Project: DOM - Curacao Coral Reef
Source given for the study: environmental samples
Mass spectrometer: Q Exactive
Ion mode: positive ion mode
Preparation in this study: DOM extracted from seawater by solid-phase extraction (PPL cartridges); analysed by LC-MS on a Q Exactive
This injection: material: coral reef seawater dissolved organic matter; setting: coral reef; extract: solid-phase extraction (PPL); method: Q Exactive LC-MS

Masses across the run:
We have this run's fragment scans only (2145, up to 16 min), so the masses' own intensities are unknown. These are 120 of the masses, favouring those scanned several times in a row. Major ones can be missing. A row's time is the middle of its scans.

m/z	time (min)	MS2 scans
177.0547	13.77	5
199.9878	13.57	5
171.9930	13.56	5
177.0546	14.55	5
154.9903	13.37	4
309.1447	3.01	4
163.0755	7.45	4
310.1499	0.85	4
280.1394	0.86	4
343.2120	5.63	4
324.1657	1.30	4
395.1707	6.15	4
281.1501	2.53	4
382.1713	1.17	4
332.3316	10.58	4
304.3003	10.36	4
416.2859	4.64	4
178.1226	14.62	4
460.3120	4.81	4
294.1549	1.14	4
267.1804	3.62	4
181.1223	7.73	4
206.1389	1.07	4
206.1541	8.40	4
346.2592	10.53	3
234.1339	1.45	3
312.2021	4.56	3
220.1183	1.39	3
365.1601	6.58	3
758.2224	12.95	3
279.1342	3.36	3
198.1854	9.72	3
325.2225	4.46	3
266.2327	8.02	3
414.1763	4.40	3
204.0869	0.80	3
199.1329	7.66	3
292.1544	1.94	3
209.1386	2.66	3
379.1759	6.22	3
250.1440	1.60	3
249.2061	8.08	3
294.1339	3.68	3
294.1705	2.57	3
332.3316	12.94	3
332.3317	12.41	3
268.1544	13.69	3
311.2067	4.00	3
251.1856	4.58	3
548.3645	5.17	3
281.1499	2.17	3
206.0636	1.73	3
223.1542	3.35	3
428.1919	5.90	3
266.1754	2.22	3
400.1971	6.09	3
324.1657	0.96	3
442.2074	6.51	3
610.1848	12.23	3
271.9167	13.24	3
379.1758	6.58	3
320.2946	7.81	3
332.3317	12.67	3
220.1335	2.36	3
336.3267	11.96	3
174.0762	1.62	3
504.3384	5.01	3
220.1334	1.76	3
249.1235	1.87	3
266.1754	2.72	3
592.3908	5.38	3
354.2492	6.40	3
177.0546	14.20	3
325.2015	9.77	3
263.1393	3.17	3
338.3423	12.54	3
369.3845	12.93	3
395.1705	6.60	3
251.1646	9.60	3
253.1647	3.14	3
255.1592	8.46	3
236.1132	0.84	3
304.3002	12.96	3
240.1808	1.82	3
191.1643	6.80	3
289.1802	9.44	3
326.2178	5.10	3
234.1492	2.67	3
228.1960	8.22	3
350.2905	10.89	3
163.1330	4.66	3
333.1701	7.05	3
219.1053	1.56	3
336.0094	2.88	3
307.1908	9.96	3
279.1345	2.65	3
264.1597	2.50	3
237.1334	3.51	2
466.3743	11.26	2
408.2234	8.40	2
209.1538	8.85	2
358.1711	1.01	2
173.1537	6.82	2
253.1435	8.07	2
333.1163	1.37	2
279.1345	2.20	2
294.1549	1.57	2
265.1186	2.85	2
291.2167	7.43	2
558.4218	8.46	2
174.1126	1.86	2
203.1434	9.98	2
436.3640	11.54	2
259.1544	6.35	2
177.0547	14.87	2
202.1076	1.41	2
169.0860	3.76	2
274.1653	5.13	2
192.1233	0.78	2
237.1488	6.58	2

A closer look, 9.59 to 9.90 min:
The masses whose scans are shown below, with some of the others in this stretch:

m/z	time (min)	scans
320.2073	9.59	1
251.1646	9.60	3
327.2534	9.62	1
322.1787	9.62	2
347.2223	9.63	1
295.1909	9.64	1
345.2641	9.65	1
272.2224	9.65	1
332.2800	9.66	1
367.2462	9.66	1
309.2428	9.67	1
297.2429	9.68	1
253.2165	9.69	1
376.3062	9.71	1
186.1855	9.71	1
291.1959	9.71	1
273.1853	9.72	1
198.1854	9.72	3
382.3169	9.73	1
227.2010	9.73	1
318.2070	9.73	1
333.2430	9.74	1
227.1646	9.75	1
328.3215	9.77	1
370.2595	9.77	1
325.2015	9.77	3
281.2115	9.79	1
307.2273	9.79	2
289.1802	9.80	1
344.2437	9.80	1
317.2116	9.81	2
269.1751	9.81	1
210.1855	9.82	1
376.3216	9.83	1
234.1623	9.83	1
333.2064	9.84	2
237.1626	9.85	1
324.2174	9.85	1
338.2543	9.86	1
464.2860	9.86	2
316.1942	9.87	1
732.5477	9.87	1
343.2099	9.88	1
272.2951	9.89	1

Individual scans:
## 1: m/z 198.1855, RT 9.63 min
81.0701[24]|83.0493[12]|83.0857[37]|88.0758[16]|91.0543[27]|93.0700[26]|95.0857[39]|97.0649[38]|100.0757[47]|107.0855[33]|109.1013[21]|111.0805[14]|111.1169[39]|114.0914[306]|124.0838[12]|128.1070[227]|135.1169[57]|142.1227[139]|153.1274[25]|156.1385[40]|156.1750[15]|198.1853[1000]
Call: Tentatively the lipid FA 10:1 amide of dimethylamine (C12H23NO, [M+H]+).
Assigned peaks: 198.1853 C12H24NO+ precursor | 156.1750 C10H22N+ (C2H2O lost) | 156.1385 C9H18NO+ (C3H6 lost) | 153.1274 C10H17O+ (C2H7N lost) | 142.1227 C8H16NO+ (C4H8 lost) | 135.1169 C10H15+ | 128.1070 C7H14NO+ (C5H10 lost) | 114.0914 C6H12NO+ (C6H12 lost) | 111.1169 C8H15+ (C4H9NO lost) | 111.0805 C7H11O+ (C5H13N lost) | 109.1013 C8H13+ (C4H11NO lost) | 107.0855 C8H11+ | 100.0757 C5H10NO+ (C7H14 lost) | 97.0649 C6H9O+ (C6H15N lost) | 95.0857 C7H11+ (C5H13NO lost) | 93.0700 C7H9+ | 91.0543 C7H7+ | 88.0758 C4H10NO+ (C8H14 lost) | 83.0857 C6H11+ (C6H13NO lost) | 81.0701 C6H9+ (C6H15NO lost)

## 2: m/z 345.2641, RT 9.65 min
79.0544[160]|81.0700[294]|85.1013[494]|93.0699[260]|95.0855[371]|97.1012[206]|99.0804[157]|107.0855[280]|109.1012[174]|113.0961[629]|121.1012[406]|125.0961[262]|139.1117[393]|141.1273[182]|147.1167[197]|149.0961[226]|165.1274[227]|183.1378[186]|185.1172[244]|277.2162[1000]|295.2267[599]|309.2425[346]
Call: Tentatively the lipid FA 18:1;O3 methyl ester (C19H36O5, [M+H]+).
Assigned peaks: 309.2425 C19H33O3+ (2 H2O lost) | 295.2267 C18H31O3+ | 277.2162 C18H29O2+ | 185.1172 C10H17O3+ (C9H20O2 lost) | 183.1378 C11H19O2+ (C8H18O3 lost) | 165.1274 C11H17O+ | 149.0961 C10H13O+ | 147.1167 C11H15+ | 141.1273 C9H17O+ | 139.1117 C9H15O+ | 125.0961 C8H13O+ | 121.1012 C9H13+ | 113.0961 C7H13O+ | 109.1012 C8H13+ | 107.0855 C8H11+ | 99.0804 C6H11O+ | 97.1012 C7H13+ | 95.0855 C7H11+ | 93.0699 C7H9+ | 85.1013 C6H13+ | 81.0700 C6H9+ | 79.0544 C6H7+

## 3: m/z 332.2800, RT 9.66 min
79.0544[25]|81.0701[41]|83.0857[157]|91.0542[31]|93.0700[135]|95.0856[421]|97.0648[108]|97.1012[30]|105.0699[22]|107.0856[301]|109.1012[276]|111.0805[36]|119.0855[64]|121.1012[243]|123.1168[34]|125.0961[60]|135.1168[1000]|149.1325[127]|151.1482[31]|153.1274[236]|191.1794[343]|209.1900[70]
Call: C18H38NO4+; most likely C18H34O4 as [M+NH4]+. No structure assigned.
Structure candidates for C18H34O4 [M+NH4]+, most likely first: CC(C)CC(C)(C#CC(C)(CC(C)C)OCCO)OCCO (29%) | something else (71%)
Assigned peaks: 153.1274 C10H17O+ | 149.1325 C11H17+ | 135.1168 C10H15+ | 125.0961 C8H13O+ | 121.1012 C9H13+ | 119.0855 C9H11+ | 109.1012 C8H13+ | 107.0856 C8H11+ | 97.0648 C6H9O+ | 95.0856 C7H11+ | 93.0700 C7H9+ | 83.0857 C6H11+ | 81.0701 C6H9+

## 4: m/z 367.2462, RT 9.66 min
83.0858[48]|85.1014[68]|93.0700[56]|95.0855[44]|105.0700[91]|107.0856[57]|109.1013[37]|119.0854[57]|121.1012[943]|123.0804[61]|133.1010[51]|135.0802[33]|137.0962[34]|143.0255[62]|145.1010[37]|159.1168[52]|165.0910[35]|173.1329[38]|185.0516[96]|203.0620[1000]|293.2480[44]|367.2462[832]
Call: Comes out with scan 2, and the two masses fit one molecule, C19H36O5, as [M+H]+ there and [M+Na]+ here. That would make the ion C19H36NaO5+.

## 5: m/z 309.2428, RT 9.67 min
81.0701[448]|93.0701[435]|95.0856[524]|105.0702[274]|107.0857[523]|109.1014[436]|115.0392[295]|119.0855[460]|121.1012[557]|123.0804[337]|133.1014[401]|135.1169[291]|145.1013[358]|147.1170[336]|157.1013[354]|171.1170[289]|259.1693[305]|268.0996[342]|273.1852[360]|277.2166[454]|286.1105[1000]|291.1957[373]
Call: Appears at about the same time as scan 2, and the two masses fit one molecule, C19H36O5, as [M+H]+ there and [M+H-2H2O]+ here. That would make the ion C19H33O3+.
Assigned peaks: 277.2166 C18H29O2+ (CH4O lost) | 157.1013 C12H13+ | 147.1170 C11H15+ (C8H18O3 lost) | 145.1013 C11H13+ | 135.1169 C10H15+ (C9H18O3 lost) | 133.1014 C10H13+ (C9H20O3 lost) | 123.0804 C8H11O+ (C11H22O2 lost) | 121.1012 C9H13+ (C10H20O3 lost) | 119.0855 C9H11+ (C10H22O3 lost) | 115.0392 C5H7O3+ (C14H26 lost) | 109.1014 C8H13+ | 107.0857 C8H11+ | 105.0702 C8H9+ | 95.0856 C7H11+ | 93.0701 C7H9+ | 81.0701 C6H9+

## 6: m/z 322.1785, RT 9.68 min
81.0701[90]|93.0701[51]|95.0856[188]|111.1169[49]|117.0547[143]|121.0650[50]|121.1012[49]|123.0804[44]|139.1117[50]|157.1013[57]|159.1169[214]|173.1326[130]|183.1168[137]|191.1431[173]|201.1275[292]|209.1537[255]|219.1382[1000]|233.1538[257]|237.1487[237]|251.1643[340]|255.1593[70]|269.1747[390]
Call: By mass alone: 173.1326 C13H17+, 159.1169 C12H15+, 157.1013 C12H13+, 117.0547 C5H9O3+, 95.0856 C7H11+, 93.0701 C7H9+, 81.0701 C6H9+. No confident formula. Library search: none.

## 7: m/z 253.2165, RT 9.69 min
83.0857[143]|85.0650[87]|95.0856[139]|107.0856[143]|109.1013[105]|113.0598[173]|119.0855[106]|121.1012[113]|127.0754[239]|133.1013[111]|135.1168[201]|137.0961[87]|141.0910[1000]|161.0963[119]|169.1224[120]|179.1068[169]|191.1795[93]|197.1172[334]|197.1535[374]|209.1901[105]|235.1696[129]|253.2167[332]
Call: The ion is C16H29O2+.
Assigned peaks: 253.2167 C16H29O2+ precursor | 209.1901 C14H25O+ (C2H4O lost) | 197.1535 C12H21O2+ (C4H8 lost) | 191.1795 C14H23+ (C2H6O2 lost) | 169.1224 C10H17O2+ (C6H12 lost) | 141.0910 C8H13O2+ (C8H16 lost) | 137.0961 C9H13O+ (C7H16O lost) | 135.1168 C10H15+ (C6H14O2 lost) | 133.1013 C10H13+ | 127.0754 C7H11O2+ (C9H18 lost) | 121.1012 C9H13+ (C7H16O2 lost) | 119.0855 C9H11+ | 113.0598 C6H9O2+ (C10H20 lost) | 109.1013 C8H13+ (C8H16O2 lost) | 107.0856 C8H11+ (C8H18O2 lost) | 95.0856 C7H11+ (C9H18O2 lost) | 85.0650 C5H9O+ (C11H20O lost) | 83.0857 C6H11+ (C10H18O2 lost)

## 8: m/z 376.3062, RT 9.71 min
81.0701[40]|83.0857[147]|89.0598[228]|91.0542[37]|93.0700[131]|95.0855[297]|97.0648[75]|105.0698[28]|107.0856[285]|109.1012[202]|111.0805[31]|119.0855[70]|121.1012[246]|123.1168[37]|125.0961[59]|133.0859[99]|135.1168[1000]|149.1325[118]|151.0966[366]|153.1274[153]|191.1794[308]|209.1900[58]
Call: C20H42NO5+; most likely C20H38O5 as [M+NH4]+. No structure assigned.
Assigned peaks: 191.1794 C14H23+ | 153.1274 C10H17O+ | 151.0966 C6H15O4+ | 149.1325 C11H17+ | 135.1168 C10H15+ | 125.0961 C8H13O+ | 121.1012 C9H13+ | 119.0855 C9H11+ | 109.1012 C8H13+ | 107.0856 C8H11+ | 97.0648 C6H9O+ | 95.0855 C7H11+ | 93.0700 C7H9+ | 83.0857 C6H11+ | 81.0701 C6H9+

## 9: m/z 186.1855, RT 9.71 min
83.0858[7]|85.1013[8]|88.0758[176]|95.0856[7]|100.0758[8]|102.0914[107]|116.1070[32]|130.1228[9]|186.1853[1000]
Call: The ion is C11H24NO+.
Assigned peaks: 186.1853 C11H24NO+ precursor | 130.1228 C7H16NO+ (C4H8 lost) | 116.1070 C6H14NO+ (C5H10 lost) | 102.0914 C5H12NO+ (C6H12 lost) | 100.0758 C5H10NO+ (C6H14 lost) | 88.0758 C4H10NO+ (C7H14 lost) | 85.1013 C6H13+ (C5H11NO lost) | 83.0858 C6H11+ (C5H13NO lost)

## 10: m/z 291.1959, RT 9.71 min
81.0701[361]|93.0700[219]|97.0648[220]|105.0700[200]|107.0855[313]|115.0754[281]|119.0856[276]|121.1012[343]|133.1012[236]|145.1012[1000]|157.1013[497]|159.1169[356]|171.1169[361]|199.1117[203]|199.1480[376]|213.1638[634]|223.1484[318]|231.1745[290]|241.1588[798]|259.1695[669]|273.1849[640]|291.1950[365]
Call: The ion is C18H27O3+.
Assigned peaks: 291.1950 C18H27O3+ precursor | 273.1849 C18H25O2+ (H2O lost) | 259.1695 C17H23O2+ (CH4O lost) | 241.1588 C17H21O+ | 231.1745 C16H23O+ (C2H4O2 lost) | 223.1484 C17H19+ | 213.1638 C16H21+ (C2H6O3 lost) | 199.1480 C15H19+ (C3H8O3 lost) | 171.1169 C13H15+ (C5H12O3 lost) | 159.1169 C12H15+ (C6H12O3 lost) | 157.1013 C12H13+ (C6H14O3 lost) | 145.1012 C11H13+ (C7H14O3 lost) | 133.1012 C10H13+ (C8H14O3 lost) | 121.1012 C9H13+ (C9H14O3 lost) | 119.0856 C9H11+ (C9H16O3 lost) | 115.0754 C6H11O2+ (C12H16O lost) | 107.0855 C8H11+ (C10H16O3 lost) | 105.0700 C8H9+ (C10H18O3 lost) | 97.0648 C6H9O+ (C12H18O2 lost) | 93.0700 C7H9+ (C11H18O3 lost) | 81.0701 C6H9+

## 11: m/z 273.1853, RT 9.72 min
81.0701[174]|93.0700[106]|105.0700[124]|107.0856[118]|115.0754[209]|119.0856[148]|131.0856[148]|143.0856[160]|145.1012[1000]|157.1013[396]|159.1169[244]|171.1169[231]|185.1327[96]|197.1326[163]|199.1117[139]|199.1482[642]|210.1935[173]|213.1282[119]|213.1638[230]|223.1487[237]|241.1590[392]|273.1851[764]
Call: The ion is C18H25O2+.
Assigned peaks: 273.1851 C18H25O2+ precursor | 241.1590 C17H21O+ (CH4O lost) | 223.1487 C17H19+ | 213.1638 C16H21+ (C2H4O2 lost) | 213.1282 C15H17O+ (C3H8O lost) | 199.1482 C15H19+ (C3H6O2 lost) | 199.1117 C14H15O+ (C4H10O lost) | 197.1326 C15H17+ (C3H8O2 lost) | 185.1327 C14H17+ (C4H8O2 lost) | 171.1169 C13H15+ (C5H10O2 lost) | 159.1169 C12H15+ (C6H10O2 lost) | 157.1013 C12H13+ (C6H12O2 lost) | 145.1012 C11H13+ (C7H12O2 lost) | 143.0856 C11H11+ (C7H14O2 lost) | 131.0856 C10H11+ (C8H14O2 lost) | 119.0856 C9H11+ (C9H14O2 lost) | 115.0754 C6H11O2+ (C12H14 lost) | 107.0856 C8H11+ (C10H14O2 lost) | 105.0700 C8H9+ (C10H16O2 lost) | 93.0700 C7H9+ (C11H16O2 lost) | 81.0701 C6H9+ (C12H16O2 lost)

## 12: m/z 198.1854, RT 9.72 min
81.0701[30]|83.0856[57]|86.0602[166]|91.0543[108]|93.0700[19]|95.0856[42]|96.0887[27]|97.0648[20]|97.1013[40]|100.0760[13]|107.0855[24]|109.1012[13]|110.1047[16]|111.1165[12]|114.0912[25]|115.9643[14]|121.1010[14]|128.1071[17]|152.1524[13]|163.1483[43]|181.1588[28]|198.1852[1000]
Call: C12H24NO+; most likely C12H23NO as [M+H]+. No structure assigned.
Assigned peaks: 198.1852 C12H24NO+ precursor | 181.1588 C12H21O+ (NH3 lost) | 163.1483 C12H19+ (H2O + NH3 lost) | 128.1071 C7H14NO+ (C5H10 lost) | 121.1010 C9H13+ | 114.0912 C6H12NO+ (C6H12 lost) | 111.1165 C8H15+ (C4H9NO lost) | 109.1012 C8H13+ (C4H11NO lost) | 107.0855 C8H11+ | 100.0760 C5H10NO+ (C7H14 lost) | 97.1013 C7H13+ (C5H11NO lost) | 97.0648 C6H9O+ (C6H15N lost) | 95.0856 C7H11+ (C5H13NO lost) | 93.0700 C7H9+ | 91.0543 C7H7+ | 86.0602 C4H8NO+ (C8H16 lost) | 83.0856 C6H11+ (C6H13NO lost) | 81.0701 C6H9+ (C6H15NO lost)

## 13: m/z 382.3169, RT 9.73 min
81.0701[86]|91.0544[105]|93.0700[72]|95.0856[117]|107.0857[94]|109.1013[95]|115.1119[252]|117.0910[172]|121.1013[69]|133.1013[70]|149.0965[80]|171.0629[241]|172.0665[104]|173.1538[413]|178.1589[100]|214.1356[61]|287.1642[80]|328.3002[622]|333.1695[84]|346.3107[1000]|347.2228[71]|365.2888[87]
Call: The ion is C19H44NO6+. A better scan would help confirm this.

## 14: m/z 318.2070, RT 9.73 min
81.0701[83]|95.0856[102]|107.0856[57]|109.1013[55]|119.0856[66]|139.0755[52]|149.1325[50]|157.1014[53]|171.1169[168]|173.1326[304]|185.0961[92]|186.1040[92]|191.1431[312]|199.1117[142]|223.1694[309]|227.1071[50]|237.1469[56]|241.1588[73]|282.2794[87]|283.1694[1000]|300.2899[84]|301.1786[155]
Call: C19H28NO3+; most likely C19H24O3 as [M+NH4]+. No structure assigned.
Assigned peaks: 283.1694 C19H23O2+ (H2O + NH3 lost) | 241.1588 C17H21O+ (C2H7NO2 lost) | 223.1694 C14H23O2+ (C5H5NO lost) | 199.1117 C14H15O+ (C5H13NO2 lost) | 191.1431 C13H19O+ (C6H9NO2 lost) | 185.0961 C13H13O+ (C6H15NO2 lost) | 173.1326 C13H17+ (C6H11NO3 lost) | 171.1169 C13H15+ (C6H13NO3 lost) | 157.1014 C12H13+ (C7H15NO3 lost) | 149.1325 C11H17+ (C8H11NO3 lost) | 139.0755 C8H11O2+ (C11H17NO lost) | 119.0856 C9H11+ (C10H17NO3 lost) | 109.1013 C8H13+ | 107.0856 C8H11+ | 95.0856 C7H11+ | 81.0701 C6H9+

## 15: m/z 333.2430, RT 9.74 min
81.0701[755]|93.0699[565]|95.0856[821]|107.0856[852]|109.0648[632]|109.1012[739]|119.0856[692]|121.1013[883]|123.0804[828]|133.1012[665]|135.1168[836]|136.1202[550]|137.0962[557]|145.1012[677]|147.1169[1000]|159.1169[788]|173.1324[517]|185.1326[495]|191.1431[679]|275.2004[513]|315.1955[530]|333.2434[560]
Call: The ion is C21H33O3+.
Assigned peaks: 333.2434 C21H33O3+ precursor | 275.2004 C18H27O2+ (C3H6O lost) | 191.1431 C13H19O+ (C8H14O2 lost) | 185.1326 C14H17+ (C7H16O3 lost) | 173.1324 C13H17+ (C8H16O3 lost) | 159.1169 C12H15+ (C9H18O3 lost) | 147.1169 C11H15+ (C10H18O3 lost) | 145.1012 C11H13+ (C10H20O3 lost) | 137.0962 C9H13O+ (C12H20O2 lost) | 135.1168 C10H15+ (C11H18O3 lost) | 133.1012 C10H13+ | 123.0804 C8H11O+ | 121.1013 C9H13+ | 119.0856 C9H11+ | 109.1012 C8H13+ | 109.0648 C7H9O+ | 107.0856 C8H11+ | 95.0856 C7H11+ | 93.0699 C7H9+ | 81.0701 C6H9+

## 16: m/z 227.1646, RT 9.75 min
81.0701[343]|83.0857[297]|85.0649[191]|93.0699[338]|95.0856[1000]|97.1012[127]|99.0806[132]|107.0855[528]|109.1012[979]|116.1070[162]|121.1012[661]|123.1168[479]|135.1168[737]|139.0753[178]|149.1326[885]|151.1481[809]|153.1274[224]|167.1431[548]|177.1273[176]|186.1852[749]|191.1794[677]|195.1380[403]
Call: C13H23O3+; most likely C13H22O3 as [M+H]+. No structure assigned.
Assigned peaks: 195.1380 C12H19O2+ (CH4O lost) | 177.1273 C12H17O+ | 167.1431 C11H19O+ (C2H4O2 lost) | 153.1274 C10H17O+ (C3H6O2 lost) | 151.1481 C11H19+ (C2H4O3 lost) | 149.1326 C11H17+ (C2H6O3 lost) | 139.0753 C8H11O2+ (C5H12O lost) | 135.1168 C10H15+ (C3H8O3 lost) | 123.1168 C9H15+ (C4H8O3 lost) | 121.1012 C9H13+ (C4H10O3 lost) | 109.1012 C8H13+ (C5H10O3 lost) | 107.0855 C8H11+ (C5H12O3 lost) | 99.0806 C6H11O+ (C7H12O2 lost) | 97.1012 C7H13+ (C6H10O3 lost) | 95.0856 C7H11+ (C6H12O3 lost) | 93.0699 C7H9+ (C6H14O3 lost) | 85.0649 C5H9O+ (C8H14O2 lost) | 83.0857 C6H11+ (C7H12O3 lost) | 81.0701 C6H9+ (C7H14O3 lost)

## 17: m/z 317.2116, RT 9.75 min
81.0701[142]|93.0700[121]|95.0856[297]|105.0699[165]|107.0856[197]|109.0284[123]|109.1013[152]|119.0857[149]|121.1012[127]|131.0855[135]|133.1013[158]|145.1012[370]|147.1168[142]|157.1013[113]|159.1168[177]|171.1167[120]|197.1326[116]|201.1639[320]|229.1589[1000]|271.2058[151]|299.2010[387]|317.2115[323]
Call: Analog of parthenolide (C=C1C(=O)OC2C1CCC(C)=CCCC1(C)OC21); mass difference +68.0626, +C5H8. Likely C20H28O3, observed as [M+H]+. Treat the relationship as a lead only.
Assigned peaks: 317.2115 C20H29O3+ precursor | 299.2010 C20H27O2+ (H2O lost) | 271.2058 C19H27O+ (CH2O2 lost) | 229.1589 C16H21O+ (C4H8O2 lost) | 201.1639 C15H21+ (C5H8O3 lost) | 197.1326 C15H17+ (C5H12O3 lost) | 171.1167 C13H15+ (C7H14O3 lost) | 159.1168 C12H15+ (C8H14O3 lost) | 157.1013 C12H13+ (C8H16O3 lost) | 147.1168 C11H15+ (C9H14O3 lost) | 145.1012 C11H13+ (C9H16O3 lost) | 133.1013 C10H13+ (C10H16O3 lost) | 131.0855 C10H11+ (C10H18O3 lost) | 121.1012 C9H13+ (C11H16O3 lost) | 119.0857 C9H11+ (C11H18O3 lost) | 109.1013 C8H13+ | 107.0856 C8H11+ | 105.0699 C8H9+ | 95.0856 C7H11+ | 93.0700 C7H9+ | 81.0701 C6H9+

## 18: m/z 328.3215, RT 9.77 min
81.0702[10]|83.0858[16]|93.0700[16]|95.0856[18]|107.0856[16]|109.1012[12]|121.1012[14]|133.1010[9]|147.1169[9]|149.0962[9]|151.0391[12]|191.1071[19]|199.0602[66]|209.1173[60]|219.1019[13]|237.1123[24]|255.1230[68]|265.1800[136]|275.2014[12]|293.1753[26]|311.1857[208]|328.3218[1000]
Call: By mass alone: 121.1012 C9H13+, 109.1012 C8H13+, 107.0856 C8H11+, 95.0856 C7H11+, 93.0700 C7H9+, 83.0858 C6H11+, 81.0702 C6H9+. No confident formula. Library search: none.

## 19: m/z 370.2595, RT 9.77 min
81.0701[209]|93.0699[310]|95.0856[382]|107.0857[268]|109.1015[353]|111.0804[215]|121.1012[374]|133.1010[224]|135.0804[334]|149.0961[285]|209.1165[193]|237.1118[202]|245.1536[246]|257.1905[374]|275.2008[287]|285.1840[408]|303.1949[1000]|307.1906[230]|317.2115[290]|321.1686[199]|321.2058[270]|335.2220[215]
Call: C20H36NO5+; most likely C20H32O5 as [M+NH4]+. No structure assigned.
Assigned peaks: 335.2220 C20H31O4+ (H2O + NH3 lost) | 321.2058 C19H29O4+ | 317.2115 C20H29O3+ (2 H2O + NH3 lost) | 307.1906 C18H27O4+ | 303.1949 C19H27O3+ | 285.1840 C19H25O2+ | 275.2008 C18H27O2+ | 257.1905 C18H25O+ | 209.1165 C12H17O3+ (C8H19NO2 lost) | 149.0961 C10H13O+ | 135.0804 C9H11O+ | 133.1010 C10H13+ | 121.1012 C9H13+ | 111.0804 C7H11O+ | 109.1015 C8H13+ | 107.0857 C8H11+ | 95.0856 C7H11+ | 93.0699 C7H9+ | 81.0701 C6H9+

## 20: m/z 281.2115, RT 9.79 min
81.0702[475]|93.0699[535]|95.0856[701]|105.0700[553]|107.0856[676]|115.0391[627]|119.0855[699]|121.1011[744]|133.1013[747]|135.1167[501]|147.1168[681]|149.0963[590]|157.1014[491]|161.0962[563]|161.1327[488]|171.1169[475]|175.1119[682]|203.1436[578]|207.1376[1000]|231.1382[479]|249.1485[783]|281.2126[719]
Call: The ion is C17H29O3+.
Assigned peaks: 281.2126 C17H29O3+ precursor | 207.1376 C13H19O2+ (C4H10O lost) | 203.1436 C14H19O+ | 161.1327 C12H17+ (C5H12O3 lost) | 149.0963 C10H13O+ (C7H16O2 lost) | 147.1168 C11H15+ (C6H14O3 lost) | 135.1167 C10H15+ (C7H14O3 lost) | 133.1013 C10H13+ (C7H16O3 lost) | 121.1011 C9H13+ (C8H16O3 lost) | 119.0855 C9H11+ (C8H18O3 lost) | 115.0391 C5H7O3+ (C12H22 lost) | 107.0856 C8H11+ (C9H18O3 lost) | 105.0700 C8H9+ (C9H20O3 lost) | 95.0856 C7H11+ (C10H18O3 lost) | 93.0699 C7H9+ (C10H20O3 lost) | 81.0702 C6H9+

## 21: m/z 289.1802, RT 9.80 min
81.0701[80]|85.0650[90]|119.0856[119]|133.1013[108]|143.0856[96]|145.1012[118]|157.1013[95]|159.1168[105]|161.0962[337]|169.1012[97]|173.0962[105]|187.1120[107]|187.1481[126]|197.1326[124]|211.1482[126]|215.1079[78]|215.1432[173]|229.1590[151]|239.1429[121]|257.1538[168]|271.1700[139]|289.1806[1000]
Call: The ion is C18H25O3+.
Assigned peaks: 289.1806 C18H25O3+ precursor | 271.1700 C18H23O2+ (H2O lost) | 257.1538 C17H21O2+ (CH4O lost) | 239.1429 C17H19O+ | 229.1590 C16H21O+ (C2H4O2 lost) | 215.1432 C15H19O+ (C3H6O2 lost) | 211.1482 C16H19+ (C2H6O3 lost) | 197.1326 C15H17+ (C3H8O3 lost) | 187.1481 C14H19+ (C4H6O3 lost) | 187.1120 C13H15O+ (C5H10O2 lost) | 173.0962 C12H13O+ (C6H12O2 lost) | 169.1012 C13H13+ (C5H12O3 lost) | 161.0962 C11H13O+ (C7H12O2 lost) | 159.1168 C12H15+ (C6H10O3 lost) | 157.1013 C12H13+ (C6H12O3 lost) | 145.1012 C11H13+ (C7H12O3 lost) | 143.0856 C11H11+ (C7H14O3 lost) | 133.1013 C10H13+ (C8H12O3 lost) | 119.0856 C9H11+ (C9H14O3 lost) | 85.0650 C5H9O+ | 81.0701 C6H9+

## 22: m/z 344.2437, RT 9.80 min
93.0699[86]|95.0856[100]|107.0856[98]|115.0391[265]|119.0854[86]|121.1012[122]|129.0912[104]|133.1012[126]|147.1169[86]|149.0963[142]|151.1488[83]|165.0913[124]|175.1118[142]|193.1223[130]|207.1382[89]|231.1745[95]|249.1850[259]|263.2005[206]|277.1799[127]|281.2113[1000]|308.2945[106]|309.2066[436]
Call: C18H34NO5+; most likely C18H30O5 as [M+NH4]+. No structure assigned.
Assigned peaks: 309.2066 C18H29O4+ (H2O + NH3 lost) | 281.2113 C17H29O3+ (CH5NO2 lost) | 277.1799 C17H25O3+ | 263.2005 C17H27O2+ | 249.1850 C16H25O2+ | 231.1745 C16H23O+ | 175.1118 C12H15O+ | 165.0913 C10H13O2+ | 151.1488 C11H19+ (C7H15NO5 lost) | 149.0963 C10H13O+ | 147.1169 C11H15+ | 133.1012 C10H13+ | 129.0912 C7H13O2+ | 121.1012 C9H13+ | 119.0854 C9H11+ | 115.0391 C5H7O3+ | 107.0856 C8H11+ | 95.0856 C7H11+ | 93.0699 C7H9+

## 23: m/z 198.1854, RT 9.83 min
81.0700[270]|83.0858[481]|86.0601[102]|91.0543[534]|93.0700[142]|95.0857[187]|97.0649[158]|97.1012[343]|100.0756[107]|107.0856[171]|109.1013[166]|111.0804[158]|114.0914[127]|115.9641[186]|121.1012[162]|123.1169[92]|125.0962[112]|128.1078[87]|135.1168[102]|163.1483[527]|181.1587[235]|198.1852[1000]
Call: The ion is C12H24NO+. Possibly formed in the source.
Assigned peaks: 198.1852 C12H24NO+ precursor | 181.1587 C12H21O+ (NH3 lost) | 163.1483 C12H19+ (H2O + NH3 lost) | 135.1168 C10H15+ | 128.1078 C7H14NO+ (C5H10 lost) | 125.0962 C8H13O+ (C4H11N lost) | 123.1169 C9H15+ (C3H9NO lost) | 121.1012 C9H13+ | 114.0914 C6H12NO+ (C6H12 lost) | 111.0804 C7H11O+ (C5H13N lost) | 109.1013 C8H13+ (C4H11NO lost) | 107.0856 C8H11+ | 100.0756 C5H10NO+ (C7H14 lost) | 97.1012 C7H13+ (C5H11NO lost) | 97.0649 C6H9O+ (C6H15N lost) | 95.0857 C7H11+ (C5H13NO lost) | 93.0700 C7H9+ | 91.0543 C7H7+ | 86.0601 C4H8NO+ (C8H16 lost) | 83.0858 C6H11+ (C6H13NO lost) | 81.0700 C6H9+ (C6H15NO lost)

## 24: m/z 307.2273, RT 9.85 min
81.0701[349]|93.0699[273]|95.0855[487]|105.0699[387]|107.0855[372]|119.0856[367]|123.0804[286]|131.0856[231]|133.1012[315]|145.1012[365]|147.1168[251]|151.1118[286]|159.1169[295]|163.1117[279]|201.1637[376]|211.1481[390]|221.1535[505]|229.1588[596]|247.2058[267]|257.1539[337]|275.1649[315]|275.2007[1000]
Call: The ion is C19H31O3+.
Assigned peaks: 275.2007 C18H27O2+ (CH4O lost) | 247.2058 C17H27O+ (C2H4O2 lost) | 229.1588 C16H21O+ | 221.1535 C14H21O2+ (C5H10O lost) | 211.1481 C16H19+ | 201.1637 C15H21+ (C4H10O3 lost) | 163.1117 C11H15O+ (C8H16O2 lost) | 159.1169 C12H15+ (C7H16O3 lost) | 151.1118 C10H15O+ (C9H16O2 lost) | 147.1168 C11H15+ (C8H16O3 lost) | 145.1012 C11H13+ (C8H18O3 lost) | 133.1012 C10H13+ (C9H18O3 lost) | 131.0856 C10H11+ (C9H20O3 lost) | 123.0804 C8H11O+ (C11H20O2 lost) | 119.0856 C9H11+ (C10H20O3 lost) | 107.0855 C8H11+ | 105.0699 C8H9+ | 95.0855 C7H11+ | 93.0699 C7H9+ | 81.0701 C6H9+

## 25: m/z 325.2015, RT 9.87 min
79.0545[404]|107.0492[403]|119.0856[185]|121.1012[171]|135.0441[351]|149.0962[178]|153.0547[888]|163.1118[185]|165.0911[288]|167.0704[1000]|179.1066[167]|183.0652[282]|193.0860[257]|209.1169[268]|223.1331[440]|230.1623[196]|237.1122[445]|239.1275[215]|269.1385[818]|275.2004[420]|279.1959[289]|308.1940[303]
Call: The ion is C18H29O5+.
Assigned peaks: 279.1959 C17H27O3+ (CH2O2 lost) | 269.1385 C14H21O5+ (C4H8 lost) | 239.1275 C13H19O4+ (C5H10O lost) | 237.1122 C13H17O4+ (C5H12O lost) | 223.1331 C13H19O3+ (C5H10O2 lost) | 209.1169 C12H17O3+ (C6H12O2 lost) | 193.0860 C11H13O3+ (C7H16O2 lost) | 183.0652 C9H11O4+ (C9H18O lost) | 179.1066 C11H15O2+ (C7H14O3 lost) | 167.0704 C9H11O3+ (C9H18O2 lost) | 165.0911 C10H13O2+ (C8H16O3 lost) | 163.1118 C11H15O+ (C7H14O4 lost) | 153.0547 C8H9O3+ (C10H20O2 lost) | 149.0962 C10H13O+ (C8H16O4 lost) | 135.0441 C8H7O2+ (C10H22O3 lost) | 121.1012 C9H13+ | 119.0856 C9H11+ | 107.0492 C7H7O+ | 79.0545 C6H7+

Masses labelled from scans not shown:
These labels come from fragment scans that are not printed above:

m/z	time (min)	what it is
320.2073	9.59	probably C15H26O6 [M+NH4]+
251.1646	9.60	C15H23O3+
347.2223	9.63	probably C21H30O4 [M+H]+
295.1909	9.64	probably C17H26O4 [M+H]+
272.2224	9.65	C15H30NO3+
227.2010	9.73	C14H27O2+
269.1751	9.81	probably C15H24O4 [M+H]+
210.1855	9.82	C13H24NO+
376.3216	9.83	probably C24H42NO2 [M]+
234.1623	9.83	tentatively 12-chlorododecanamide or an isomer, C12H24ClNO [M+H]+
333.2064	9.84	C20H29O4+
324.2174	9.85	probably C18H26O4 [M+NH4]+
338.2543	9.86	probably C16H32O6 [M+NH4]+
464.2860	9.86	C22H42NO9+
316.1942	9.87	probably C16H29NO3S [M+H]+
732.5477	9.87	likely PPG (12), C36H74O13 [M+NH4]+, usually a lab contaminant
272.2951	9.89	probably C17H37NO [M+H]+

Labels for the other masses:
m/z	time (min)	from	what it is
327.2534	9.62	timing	probably [M+H-H2O]+ of the molecule that gives 345.2641 (tentatively FA 18:1;O3 methyl ester)
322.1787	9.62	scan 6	unassigned
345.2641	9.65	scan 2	tentatively FA 18:1;O3 methyl ester, C19H36O5 [M+H]+
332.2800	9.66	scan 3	probably C18H34O4 [M+NH4]+
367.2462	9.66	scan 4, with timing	probably [M+Na]+ of the molecule that gives 345.2641 (tentatively FA 18:1;O3 methyl ester)
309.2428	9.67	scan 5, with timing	probably [M+H-2H2O]+ of the molecule that gives 345.2641 (tentatively FA 18:1;O3 methyl ester)
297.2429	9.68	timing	probably [M+H-H2O]+ of the molecule that gives 332.2800 (C18H34O4)
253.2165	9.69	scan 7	C16H29O2+
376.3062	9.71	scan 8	probably C20H38O5 [M+NH4]+
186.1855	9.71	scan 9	C11H24NO+
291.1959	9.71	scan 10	C18H27O3+
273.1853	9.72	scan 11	C18H25O2+
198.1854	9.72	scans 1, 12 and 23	tentatively FA 10:1 amide of dimethylamine, C12H23NO [M+H]+, usually a lab contaminant
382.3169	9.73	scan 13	probably C19H44NO6+
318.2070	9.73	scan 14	probably C19H24O3 [M+NH4]+
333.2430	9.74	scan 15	C21H33O3+
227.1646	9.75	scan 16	probably C13H22O3 [M+H]+
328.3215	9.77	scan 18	unassigned
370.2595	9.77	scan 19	probably C20H32O5 [M+NH4]+
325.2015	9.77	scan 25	C18H29O5+
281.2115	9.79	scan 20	C17H29O3+
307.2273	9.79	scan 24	C19H31O3+
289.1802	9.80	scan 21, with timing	probably [M+H-H2O]+ of the molecule that gives 324.2174 (C18H26O4)
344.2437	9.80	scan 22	probably C18H30O5 [M+NH4]+
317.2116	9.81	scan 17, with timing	probably [M+H-2H2O]+ of the molecule that gives 370.2595 (C20H32O5)
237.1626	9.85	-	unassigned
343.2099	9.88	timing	probably [M+Na]+ of the molecule that gives 338.2543 (C16H32O6)

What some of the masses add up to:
- At 9.65 min, 4 masses probably come from one molecule, tentatively FA 18:1;O3 methyl ester (C19H36O5): 345.2641 [M+H]+, 367.2462 [M+Na]+, 327.2534 [M+H-H2O]+ and 309.2428 [M+H-2H2O]+.
- At 9.66 min, 2 masses probably come from one molecule, C18H34O4: 332.2800 [M+NH4]+ and 297.2429 [M+H-H2O]+.
- At 9.77 min, 2 masses probably come from one molecule, C20H32O5: 370.2595 [M+NH4]+ and 317.2116 [M+H-2H2O]+.
- At 9.85 min, 2 masses probably come from one molecule, C18H26O4: 324.2174 [M+NH4]+ and 289.1802 [M+H-H2O]+.
- At 9.86 min, 2 masses probably come from one molecule, C16H32O6: 338.2543 [M+NH4]+ and 343.2099 [M+Na]+.